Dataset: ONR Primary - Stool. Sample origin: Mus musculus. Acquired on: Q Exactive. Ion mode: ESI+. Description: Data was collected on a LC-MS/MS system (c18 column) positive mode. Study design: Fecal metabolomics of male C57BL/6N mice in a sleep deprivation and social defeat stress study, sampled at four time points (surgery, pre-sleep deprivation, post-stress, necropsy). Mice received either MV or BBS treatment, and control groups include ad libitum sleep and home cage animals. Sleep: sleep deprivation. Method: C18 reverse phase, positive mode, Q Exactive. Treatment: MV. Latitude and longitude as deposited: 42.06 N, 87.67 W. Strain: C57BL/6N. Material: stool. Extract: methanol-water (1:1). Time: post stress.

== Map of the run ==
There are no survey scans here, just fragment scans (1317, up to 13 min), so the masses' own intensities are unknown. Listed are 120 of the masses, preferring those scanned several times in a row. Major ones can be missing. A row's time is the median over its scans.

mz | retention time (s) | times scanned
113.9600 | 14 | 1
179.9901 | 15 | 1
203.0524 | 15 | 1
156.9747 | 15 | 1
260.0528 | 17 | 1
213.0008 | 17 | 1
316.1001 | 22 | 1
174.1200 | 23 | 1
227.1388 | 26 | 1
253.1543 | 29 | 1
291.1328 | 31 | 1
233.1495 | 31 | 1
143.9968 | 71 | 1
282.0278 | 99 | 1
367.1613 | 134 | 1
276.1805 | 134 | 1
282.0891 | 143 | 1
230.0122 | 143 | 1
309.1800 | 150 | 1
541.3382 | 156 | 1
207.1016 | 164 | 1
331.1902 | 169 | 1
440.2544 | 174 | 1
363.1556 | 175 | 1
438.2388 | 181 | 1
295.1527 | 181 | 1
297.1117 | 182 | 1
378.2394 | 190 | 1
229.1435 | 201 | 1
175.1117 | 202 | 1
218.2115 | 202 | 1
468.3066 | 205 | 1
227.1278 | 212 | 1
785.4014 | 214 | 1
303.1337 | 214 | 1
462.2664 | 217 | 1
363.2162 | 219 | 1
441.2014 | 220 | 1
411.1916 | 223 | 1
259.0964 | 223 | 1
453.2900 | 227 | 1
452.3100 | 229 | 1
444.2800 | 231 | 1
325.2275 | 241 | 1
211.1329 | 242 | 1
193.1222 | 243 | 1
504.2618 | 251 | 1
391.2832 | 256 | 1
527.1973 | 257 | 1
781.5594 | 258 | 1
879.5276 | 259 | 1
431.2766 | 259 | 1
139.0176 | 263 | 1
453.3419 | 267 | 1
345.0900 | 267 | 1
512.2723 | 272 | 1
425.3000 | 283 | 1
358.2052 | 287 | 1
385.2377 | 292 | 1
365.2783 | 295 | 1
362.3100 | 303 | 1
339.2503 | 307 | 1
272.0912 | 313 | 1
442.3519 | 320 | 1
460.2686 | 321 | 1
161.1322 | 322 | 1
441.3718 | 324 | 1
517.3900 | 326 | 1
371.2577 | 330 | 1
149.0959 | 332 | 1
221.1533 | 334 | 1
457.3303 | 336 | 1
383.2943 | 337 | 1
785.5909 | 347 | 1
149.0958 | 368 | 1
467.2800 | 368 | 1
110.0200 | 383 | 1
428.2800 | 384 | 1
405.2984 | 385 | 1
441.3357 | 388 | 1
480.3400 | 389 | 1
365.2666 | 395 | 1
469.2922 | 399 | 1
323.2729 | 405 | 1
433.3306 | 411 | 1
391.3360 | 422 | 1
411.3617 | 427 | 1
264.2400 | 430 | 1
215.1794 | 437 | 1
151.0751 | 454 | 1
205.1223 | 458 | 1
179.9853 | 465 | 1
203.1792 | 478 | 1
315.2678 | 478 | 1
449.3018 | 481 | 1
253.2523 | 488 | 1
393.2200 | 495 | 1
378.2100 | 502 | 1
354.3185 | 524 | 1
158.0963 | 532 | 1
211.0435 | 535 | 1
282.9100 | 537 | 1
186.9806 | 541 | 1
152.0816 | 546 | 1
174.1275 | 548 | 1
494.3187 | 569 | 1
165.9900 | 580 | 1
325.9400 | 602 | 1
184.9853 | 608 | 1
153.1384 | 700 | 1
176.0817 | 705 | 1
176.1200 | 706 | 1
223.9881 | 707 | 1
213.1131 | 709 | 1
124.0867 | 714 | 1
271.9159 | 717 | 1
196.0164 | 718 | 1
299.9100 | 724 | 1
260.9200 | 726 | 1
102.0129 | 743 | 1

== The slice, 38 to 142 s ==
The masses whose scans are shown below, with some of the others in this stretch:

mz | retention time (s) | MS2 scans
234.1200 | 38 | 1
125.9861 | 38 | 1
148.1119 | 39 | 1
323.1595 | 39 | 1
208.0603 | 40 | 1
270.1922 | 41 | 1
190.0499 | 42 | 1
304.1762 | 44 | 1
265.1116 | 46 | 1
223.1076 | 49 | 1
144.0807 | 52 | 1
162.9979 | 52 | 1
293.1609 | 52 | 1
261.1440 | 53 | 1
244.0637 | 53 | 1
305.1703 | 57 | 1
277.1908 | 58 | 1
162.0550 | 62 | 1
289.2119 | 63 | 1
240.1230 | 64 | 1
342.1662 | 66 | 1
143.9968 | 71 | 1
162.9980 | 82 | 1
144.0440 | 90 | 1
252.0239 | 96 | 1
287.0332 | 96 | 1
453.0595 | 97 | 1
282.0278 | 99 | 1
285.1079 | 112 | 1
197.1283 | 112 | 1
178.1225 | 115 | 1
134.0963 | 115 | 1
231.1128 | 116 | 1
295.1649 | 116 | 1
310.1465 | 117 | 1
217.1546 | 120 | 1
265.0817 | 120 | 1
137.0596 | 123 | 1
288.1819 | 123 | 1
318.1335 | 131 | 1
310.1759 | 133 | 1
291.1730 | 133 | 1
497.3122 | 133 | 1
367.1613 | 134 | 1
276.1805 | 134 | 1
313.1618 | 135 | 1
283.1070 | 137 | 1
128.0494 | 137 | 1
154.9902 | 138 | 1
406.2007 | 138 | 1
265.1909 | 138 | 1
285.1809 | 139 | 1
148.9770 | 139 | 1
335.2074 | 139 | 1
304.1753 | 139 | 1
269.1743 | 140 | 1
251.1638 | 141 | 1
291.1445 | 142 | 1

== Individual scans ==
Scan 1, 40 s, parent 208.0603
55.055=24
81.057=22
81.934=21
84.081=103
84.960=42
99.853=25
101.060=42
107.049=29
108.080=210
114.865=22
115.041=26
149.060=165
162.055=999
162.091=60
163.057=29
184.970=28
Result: C10H10NO4+; most likely C10H9NO4 as [M+H]+. No structure assigned. (p = 0.91).
Annotated peaks:
- 108.080 C7H10N+ (loss of C3O4)
- 149.060 C9H9O2+ (loss of CHNO2)
- 162.055 C9H8NO2+ (loss of CH2O2)

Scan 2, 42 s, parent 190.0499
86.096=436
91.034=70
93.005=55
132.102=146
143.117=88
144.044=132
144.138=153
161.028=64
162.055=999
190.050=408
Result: C10H8NO3+; most likely C10H7NO3 as [M+H]+. No structure assigned. (p = 0.98).
Annotated peaks:
- 144.044 C9H6NO+ (loss of CH2O2)
- 162.055 C9H8NO2+ (loss of CO)
- 190.050 C10H8NO3+ (precursor)

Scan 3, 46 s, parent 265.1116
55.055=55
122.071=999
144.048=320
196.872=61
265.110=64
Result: Composition C12H17N4OS+; not identified further. (p = 1.00).
Annotated peaks:
- 55.055 C4H7+
- 122.071 C6H8N3+ (loss of C6H9NOS)
- 144.048 C6H10NOS+ (loss of C6H7N3)
- 265.110 C12H17N4OS+ (precursor)

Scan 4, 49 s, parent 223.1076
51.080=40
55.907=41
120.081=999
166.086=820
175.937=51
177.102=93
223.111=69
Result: Glycyl-phenylalanine, NCC(=O)NC(Cc1ccccc1)C(=O)O or a close isomer (C11H14N2O3, [M+H]+). (p = 0.93). Likely class: Carboxylic acids and derivatives.
Annotated peaks:
- 120.081 C8H10N+ (loss of C3H5NO3)
- 166.086 C9H12NO2+ (loss of C2H3NO)
- 177.102 C10H13N2O+ (loss of CH2O2)

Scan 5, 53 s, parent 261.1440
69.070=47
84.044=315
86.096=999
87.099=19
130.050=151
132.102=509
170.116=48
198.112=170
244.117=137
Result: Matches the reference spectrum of gamma-Glutamylleucine. Formula C11H20N2O5, ion [M+H]+, structure CC(C)CC(NC(=O)CCC(N)C(=O)O)C(=O)O. Regioisomers cannot be ruled out by MS2.
Annotated peaks:
- 84.044 C4H6NO+ (loss of C7H15NO4)
- 86.096 C5H12N+ (loss of C6H9NO5)
- 130.050 C5H8NO3+ (loss of C6H13NO2)
- 132.102 C6H14NO2+ (loss of C5H7NO3)
- 198.112 C10H16NO3+ (loss of CH5NO2)
- 244.117 C11H18NO5+ (loss of NH3)

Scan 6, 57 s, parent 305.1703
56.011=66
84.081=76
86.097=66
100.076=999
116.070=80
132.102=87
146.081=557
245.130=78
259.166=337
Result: C13H25N2O6+; most likely C13H24N2O6 as [M+H]+. No structure assigned. (p = 0.98). Likely class: Carboxylic acids and derivatives.
Annotated peaks:
- 84.081 C5H10N+
- 86.097 C5H12N+
- 100.076 C5H10NO+
- 116.070 C5H10NO2+ (loss of C8H15NO4)
- 132.102 C6H14NO2+ (loss of C7H11NO4)
- 146.081 C6H12NO3+ (loss of C7H13NO3)
- 259.166 C12H23N2O4+ (loss of CH2O2)
Ranked candidates for C13H24N2O6 [M+H]+:
- 0.05 CCC(C)C(NC(=O)C(NC(C)C(=O)O)C(C)O)C(=O)O (in silico)
- 0.05 CCC(C)C(NC(=O)C(C)NC(C(=O)O)C(C)O)C(=O)O (in silico)
- 0.90 something else

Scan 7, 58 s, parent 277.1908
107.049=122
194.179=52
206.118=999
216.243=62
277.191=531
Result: C16H25N2O2+; most likely C16H24N2O2 as [M+H]+. No structure assigned. (p = 0.90).
Annotated peaks:
- 107.049 C7H7O+ (loss of C9H18N2O)
- 206.118 C12H16NO2+ (loss of C4H9N)
- 277.191 C16H25N2O2+ (precursor)
Ranked candidates for C16H24N2O2 [M+H]+:
- 0.21 O=C(CCc1ccc(O)cc1)NCCCN1CCCC1 (in silico)
- 0.79 something else

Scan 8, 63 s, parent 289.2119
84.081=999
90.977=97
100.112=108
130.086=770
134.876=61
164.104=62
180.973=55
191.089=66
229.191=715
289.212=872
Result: C14H29N2O4+; most likely C14H28N2O4 as [M+H]+. No structure assigned. (p = 0.95).
Annotated peaks:
- 84.081 C5H10N+
- 100.112 C6H14N+ (loss of C8H15NO4)
- 130.086 C6H12NO2+ (loss of C8H17NO2)
- 229.191 C12H25N2O2+ (loss of C2H4O2)
- 289.212 C14H29N2O4+ (precursor)

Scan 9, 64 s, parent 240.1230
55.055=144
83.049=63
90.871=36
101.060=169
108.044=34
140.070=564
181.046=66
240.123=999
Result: Composition C12H18NO4+; not identified further. (p = 0.99).
Annotated peaks:
- 55.055 C4H7+ (loss of C8H11NO4)
- 83.049 C5H7O+ (loss of C7H11NO3)
- 101.060 C5H9O2+ (loss of C7H9NO2)
- 108.044 C6H6NO+ (loss of C6H12O3)
- 140.070 C7H10NO2+ (loss of C5H8O2)
- 240.123 C12H18NO4+ (precursor)
Ranked candidates for C12H17NO4 [M+H]+:
- 0.17 CCc1c(O)c(=O)ccn1CCCCC(=O)O (in silico)
- 0.83 something else

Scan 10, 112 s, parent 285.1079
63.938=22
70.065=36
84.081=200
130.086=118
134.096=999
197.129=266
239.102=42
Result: C12H17N2O6+ fits the precursor's mass; [M+H]+ of C12H16N2O6. Structure not assigned.
Annotated peaks:
- 84.081 C5H10N+
- 130.086 C6H12NO2+ (loss of C6H5NO4)
- 134.096 C9H12N+ (loss of C3H5NO6)
- 197.129 C10H17N2O2+ (loss of C2O4)
- 239.102 C11H15N2O4+ (loss of CH2O2)

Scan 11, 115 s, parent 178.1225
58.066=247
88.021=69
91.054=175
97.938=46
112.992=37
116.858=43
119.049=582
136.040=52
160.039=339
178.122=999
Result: Composition C11H16NO+; not identified further. (p = 1.00).
Annotated peaks:
- 58.066 C3H8N+ (loss of C8H8O)
- 91.054 C7H7+ (loss of C4H9NO)
- 119.049 C8H7O+ (loss of C3H9N)
- 178.122 C11H16NO+ (precursor)
Ranked candidates for C11H16NO [M]+:
- 0.52 trimethyl(phenacyl)azanium, C[N+](C)(C)CC(=O)c1ccccc1
- 0.48 something else

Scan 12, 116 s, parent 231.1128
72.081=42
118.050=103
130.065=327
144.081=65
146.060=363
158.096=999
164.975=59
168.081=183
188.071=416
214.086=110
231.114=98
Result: Level 2: Tetrahydroharman-3-carboxylic acid | C13H14N2O2 | [M+H]+ | CC1NC(C(=O)O)Cc2c1[nH]c1ccccc21.
Annotated peaks:
- 130.065 C9H8N+ indolylmethyl (quinolinium)
- 144.081 C10H10N+ (loss of C3H5NO2)
- 146.060 C9H8NO+ (loss of C4H7NO)
- 158.096 C11H12N+ (loss of C2H3NO2)
- 168.081 C12H10N+ (loss of CH5NO2)
- 188.071 C11H10NO2+ (loss of C2H5N)
- 214.086 C13H12NO2+ (loss of NH3)
- 231.114 C13H15N2O2+ (precursor)

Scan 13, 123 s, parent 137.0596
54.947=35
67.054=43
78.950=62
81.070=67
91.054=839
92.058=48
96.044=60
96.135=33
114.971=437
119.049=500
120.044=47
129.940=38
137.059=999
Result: Composition C8H9O2+; not identified further. (p = 1.00).
Annotated peaks:
- 67.054 C5H7+ (loss of C3H2O2)
- 81.070 C6H9+ (loss of C2O2)
- 91.054 C7H7+ (loss of CH2O2)
- 119.049 C8H7O+ (loss of H2O)
- 137.059 C8H9O2+ (precursor)

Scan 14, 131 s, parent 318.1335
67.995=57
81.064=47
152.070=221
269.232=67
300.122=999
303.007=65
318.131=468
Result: Tentative composition C17H20NO5+. (p = 0.72).
Annotated peaks:
- 152.070 C8H10NO2+ (loss of C9H10O3)
- 300.122 C17H18NO4+ (loss of H2O)
- 318.131 C17H20NO5+ (precursor)
Ranked candidates for C17H19NO5 [M+H]+:
- 0.11 CN1CCC23c4c5ccc(O)c4OC2C(=O)CC(O)C3(O)C1C5 (in silico)
- 0.89 something else

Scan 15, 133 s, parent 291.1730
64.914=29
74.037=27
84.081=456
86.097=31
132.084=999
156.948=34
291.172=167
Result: C13H27N2O3S+; most likely C13H26N2O3S as [M+H]+. No structure assigned. (p = 1.00).
Annotated peaks:
- 84.081 C5H10N+
- 132.084 C6H14NS+ (loss of C7H13NO3)
- 291.172 C13H27N2O3S+ (precursor)

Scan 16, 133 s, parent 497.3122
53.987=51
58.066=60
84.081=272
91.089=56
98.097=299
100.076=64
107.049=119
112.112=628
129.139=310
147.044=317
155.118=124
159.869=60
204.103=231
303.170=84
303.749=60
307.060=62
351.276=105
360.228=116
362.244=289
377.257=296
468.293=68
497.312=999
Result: C28H41N4O4+; most likely C28H40N4O4 as [M+H]+. No structure assigned. (p = 0.91).
Annotated peaks:
- 58.066 C3H8N+
- 84.081 C5H10N+
- 98.097 C6H12N+
- 100.076 C5H10NO+
- 107.049 C7H7O+
- 112.112 C7H14N+
- 129.139 C7H17N2+
- 147.044 C9H7O2+
- 155.118 C8H15N2O+
- 303.170 C17H23N2O3+ (loss of C11H18N2O)
- 351.276 C19H35N4O2+ (loss of C9H6O2)
- 360.228 C20H30N3O3+ (loss of C8H11NO)
- 362.244 C20H32N3O3+ (loss of C8H9NO)
- 377.257 C25H33N2O+ (loss of C3H8N2O3)
- 497.312 C28H41N4O4+ (precursor)
Ranked candidates for C28H40N4O4 [M+H]+:
- 0.20 O=C1CC(c2ccc(O)cc2)NCCCNCCCCN(C(=O)CCc2ccc(O)cc2)CCCN1 (in silico)
- 0.80 something else

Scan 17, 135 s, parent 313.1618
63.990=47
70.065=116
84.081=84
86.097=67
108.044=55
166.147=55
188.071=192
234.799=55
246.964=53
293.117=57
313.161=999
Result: Small ions: 108.044 C6H6NO+, 86.097 C5H12N+, 84.081 C5H10N+, 70.065 C4H8N+. Often a marker: 86.097 (leucine or isoleucine immonium), 84.081 (lysine or pipecolate immonium), 70.065 (proline immonium); isomers are possible.

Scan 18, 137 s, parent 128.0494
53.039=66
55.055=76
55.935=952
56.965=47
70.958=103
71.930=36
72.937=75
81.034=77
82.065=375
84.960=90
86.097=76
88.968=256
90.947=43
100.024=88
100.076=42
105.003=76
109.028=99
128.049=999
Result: Composition C9H6N+; not identified further. Another ion of the same compound would help confirm this.

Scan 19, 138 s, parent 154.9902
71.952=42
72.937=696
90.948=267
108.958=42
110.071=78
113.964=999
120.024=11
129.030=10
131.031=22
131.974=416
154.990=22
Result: Reads as inorganic or metal-containing ion. (p = 0.80)

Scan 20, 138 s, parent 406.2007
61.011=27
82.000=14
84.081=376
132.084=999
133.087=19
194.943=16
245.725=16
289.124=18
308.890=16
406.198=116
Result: Tentative composition C17H32N3O6S+. (p = 0.63).
Annotated peaks:
- 84.081 C5H10N+
- 132.084 C6H14NS+
- 406.198 C17H32N3O6S+ (precursor)
Ranked candidates for C17H31N3O6S [M+H]+:
- 0.11 CSCCC(C(=O)NC(CCC(=O)O)C(=O)NC(C(=O)O)C(C)C)N(C)C (in silico)
- 0.89 something else

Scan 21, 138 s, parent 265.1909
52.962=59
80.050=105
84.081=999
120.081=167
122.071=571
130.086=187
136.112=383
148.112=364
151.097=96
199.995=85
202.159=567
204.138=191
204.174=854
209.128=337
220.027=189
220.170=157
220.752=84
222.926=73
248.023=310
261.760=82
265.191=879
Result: Tentative composition C15H25N2O2+. (p = 0.79).
Annotated peaks:
- 80.050 C5H6N+ (loss of C10H19NO2)
- 84.081 C5H10N+ (loss of C10H15NO2)
- 120.081 C8H10N+ (loss of C7H15NO2)
- 130.086 C6H12NO2+ (loss of C9H13N)
- 136.112 C9H14N+ (loss of C6H11NO2)
- 148.112 C10H14N+ (loss of C5H11NO2)
- 202.159 C14H20N+ (loss of CH5NO2)
- 204.138 C13H18NO+ (loss of C2H7NO)
- 204.174 C14H22N+ (loss of CH3NO2)
- 209.128 C11H17N2O2+ (loss of C4H8)
- 220.170 C14H22NO+ (loss of CH3NO)
- 265.191 C15H25N2O2+ (precursor)

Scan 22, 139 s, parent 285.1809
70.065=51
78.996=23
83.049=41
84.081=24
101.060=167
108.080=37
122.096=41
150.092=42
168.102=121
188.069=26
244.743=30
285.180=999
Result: Tentative composition C14H25N2O4+. (p = 0.58).
Annotated peaks:
- 70.065 C4H8N+
- 83.049 C5H7O+
- 84.081 C5H10N+
- 101.060 C5H9O2+ (loss of C9H16N2O2)
- 108.080 C7H10N+ (loss of C7H15NO4)
- 122.096 C8H12N+ (loss of C6H13NO4)
- 150.092 C9H12NO+ (loss of C5H13NO3)
- 168.102 C9H14NO2+ (loss of C5H11NO2)
- 285.180 C14H25N2O4+ (precursor)
Ranked candidates for C14H24N2O4 [M+H]+:
- 0.13 O=C(O)CCCCN=CCCC=NCCCCC(=O)O (in silico)
- 0.87 something else

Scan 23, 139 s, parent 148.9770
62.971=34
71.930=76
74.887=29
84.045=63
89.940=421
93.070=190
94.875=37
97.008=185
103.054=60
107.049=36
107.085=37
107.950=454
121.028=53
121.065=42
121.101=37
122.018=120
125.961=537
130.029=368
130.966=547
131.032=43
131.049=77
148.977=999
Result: Probably not a sample metabolite as such: iron adduct ion, FeC2H7NO3+. (p = 0.97)

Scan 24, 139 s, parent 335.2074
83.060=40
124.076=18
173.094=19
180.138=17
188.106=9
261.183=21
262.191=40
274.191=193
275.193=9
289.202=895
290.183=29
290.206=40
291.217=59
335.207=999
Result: Losses from the precursor: CH2O2 to 289.202. Ranked ion formulas (unconfirmed): C17H27N4O3+ 0.83; C16H31O7+ 0.15. If right, neutral C17H26N4O3, [M+H]+. Under C17H27N4O3+: assigned ions: 291.217 C16H27N4O+, 289.202 C16H25N4O+, 274.191 C16H24N3O+, 262.191 C15H24N3O+, 83.060 C4H7N2+.

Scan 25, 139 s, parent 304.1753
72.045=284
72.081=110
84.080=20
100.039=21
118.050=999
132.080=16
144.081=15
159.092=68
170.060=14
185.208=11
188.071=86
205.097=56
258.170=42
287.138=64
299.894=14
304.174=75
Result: Tentative composition C14H26NO6+. (p = 0.62).
Annotated peaks:
- 72.045 C3H6NO+
- 72.081 C4H10N+
- 118.050 C4H8NO3+ (loss of C10H18O3)
- 188.071 C11H10NO2+
- 258.170 C13H24NO4+ (loss of CH2O2)
- 304.174 C14H26NO6+ (precursor)
Ranked candidates for C14H25NO6 [M+H]+:
- 0.23 CC(C)(C)OC(=O)CN(CC(=O)O)CC(=O)OC(C)(C)C
- 0.77 something else

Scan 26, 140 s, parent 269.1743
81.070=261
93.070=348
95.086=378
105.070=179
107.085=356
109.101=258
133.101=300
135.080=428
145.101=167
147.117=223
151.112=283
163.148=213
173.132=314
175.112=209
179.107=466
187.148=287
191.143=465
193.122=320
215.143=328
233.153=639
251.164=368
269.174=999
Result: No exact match. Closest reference: FA 18:2;O3 ([M+H-H2O]+ 311.2217), shifted by -42.0470 (-C3H6). 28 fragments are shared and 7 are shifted. That gives C15H25O4+. The scaffold is a hypothesis.
Annotated peaks:
- 81.070 C6H9+ (loss of C9H16O4)
- 93.070 C7H9+ (loss of C8H16O4)
- 95.086 C7H11+ (loss of C8H14O4)
- 105.070 C8H9+ (loss of C7H16O4)
- 107.085 C8H11+ (loss of C7H14O4)
- 109.101 C8H13+ (loss of C7H12O4)
- 133.101 C10H13+ (loss of C5H12O4)
- 135.080 C9H11O+ (loss of C6H14O3)
- 145.101 C11H13+
- 147.117 C11H15+ (loss of C4H10O4)
- 151.112 C10H15O+ (loss of C5H10O3)
- 173.132 C13H17+
- 187.148 C14H19+
- 193.122 C12H17O2+ (loss of C3H8O2)
- 215.143 C15H19O+ (loss of 3 H2O)
- 233.153 C15H21O2+ (loss of 2 H2O)
- 251.164 C15H23O3+ (loss of H2O)
- 269.174 C15H25O4+ (precursor)

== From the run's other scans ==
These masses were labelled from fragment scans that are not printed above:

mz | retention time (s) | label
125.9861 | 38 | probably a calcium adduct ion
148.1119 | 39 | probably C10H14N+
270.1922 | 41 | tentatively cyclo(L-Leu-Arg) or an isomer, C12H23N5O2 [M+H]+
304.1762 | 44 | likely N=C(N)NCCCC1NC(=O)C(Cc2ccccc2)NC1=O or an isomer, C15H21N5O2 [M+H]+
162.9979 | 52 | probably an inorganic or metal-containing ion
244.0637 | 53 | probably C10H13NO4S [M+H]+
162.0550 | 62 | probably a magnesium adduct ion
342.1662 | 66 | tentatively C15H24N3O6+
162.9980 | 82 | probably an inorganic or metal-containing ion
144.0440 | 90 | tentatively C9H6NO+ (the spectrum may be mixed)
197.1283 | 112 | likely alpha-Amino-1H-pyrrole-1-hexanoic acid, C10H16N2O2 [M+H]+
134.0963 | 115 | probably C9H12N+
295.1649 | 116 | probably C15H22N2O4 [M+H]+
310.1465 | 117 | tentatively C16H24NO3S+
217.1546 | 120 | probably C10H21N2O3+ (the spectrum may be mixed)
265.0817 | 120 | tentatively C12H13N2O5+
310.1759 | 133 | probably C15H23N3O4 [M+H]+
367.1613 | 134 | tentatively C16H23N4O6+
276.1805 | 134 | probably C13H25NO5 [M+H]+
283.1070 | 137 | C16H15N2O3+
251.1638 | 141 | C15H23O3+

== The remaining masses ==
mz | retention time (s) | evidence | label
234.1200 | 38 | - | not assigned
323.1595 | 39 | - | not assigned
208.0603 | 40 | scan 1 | probably C10H9NO4 [M+H]+
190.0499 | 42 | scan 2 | probably C10H7NO3 [M+H]+
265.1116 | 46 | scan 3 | C12H17N4OS+
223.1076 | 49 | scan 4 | Glycyl-phenylalanine or an isomer, C11H14N2O3 [M+H]+
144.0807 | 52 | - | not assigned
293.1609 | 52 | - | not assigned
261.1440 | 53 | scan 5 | putatively gamma-Glutamylleucine or an isomer, C11H20N2O5 [M+H]+
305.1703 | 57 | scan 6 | probably C13H24N2O6 [M+H]+
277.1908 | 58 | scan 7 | probably C16H24N2O2 [M+H]+
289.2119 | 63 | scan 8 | probably C14H28N2O4 [M+H]+
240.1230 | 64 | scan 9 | C12H18NO4+
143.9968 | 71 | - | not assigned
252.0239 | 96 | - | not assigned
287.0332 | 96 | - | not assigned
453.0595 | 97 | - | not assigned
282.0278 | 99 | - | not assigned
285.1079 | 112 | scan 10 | probably C12H16N2O6 [M+H]+
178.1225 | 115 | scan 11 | C11H16NO+
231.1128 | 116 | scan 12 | putatively Tetrahydroharman-3-carboxylic acid, C13H14N2O2 [M+H]+
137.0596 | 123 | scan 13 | C8H9O2+
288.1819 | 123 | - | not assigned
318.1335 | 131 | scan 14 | tentatively C17H20NO5+
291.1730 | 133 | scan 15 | probably C13H26N2O3S [M+H]+
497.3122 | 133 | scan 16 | probably C28H40N4O4 [M+H]+
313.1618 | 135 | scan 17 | not assigned
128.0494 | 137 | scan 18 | probably C9H6N+
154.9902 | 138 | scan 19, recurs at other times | probably an inorganic or metal-containing ion (perhaps background, or a peak's tail)
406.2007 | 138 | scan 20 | tentatively C17H32N3O6S+
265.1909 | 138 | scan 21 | tentatively C15H25N2O2+
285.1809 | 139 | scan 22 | tentatively C14H25N2O4+
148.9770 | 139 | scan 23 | probably an iron adduct ion
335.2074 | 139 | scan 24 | not assigned
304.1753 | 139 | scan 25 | tentatively C14H26NO6+
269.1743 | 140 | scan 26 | C15H25O4+
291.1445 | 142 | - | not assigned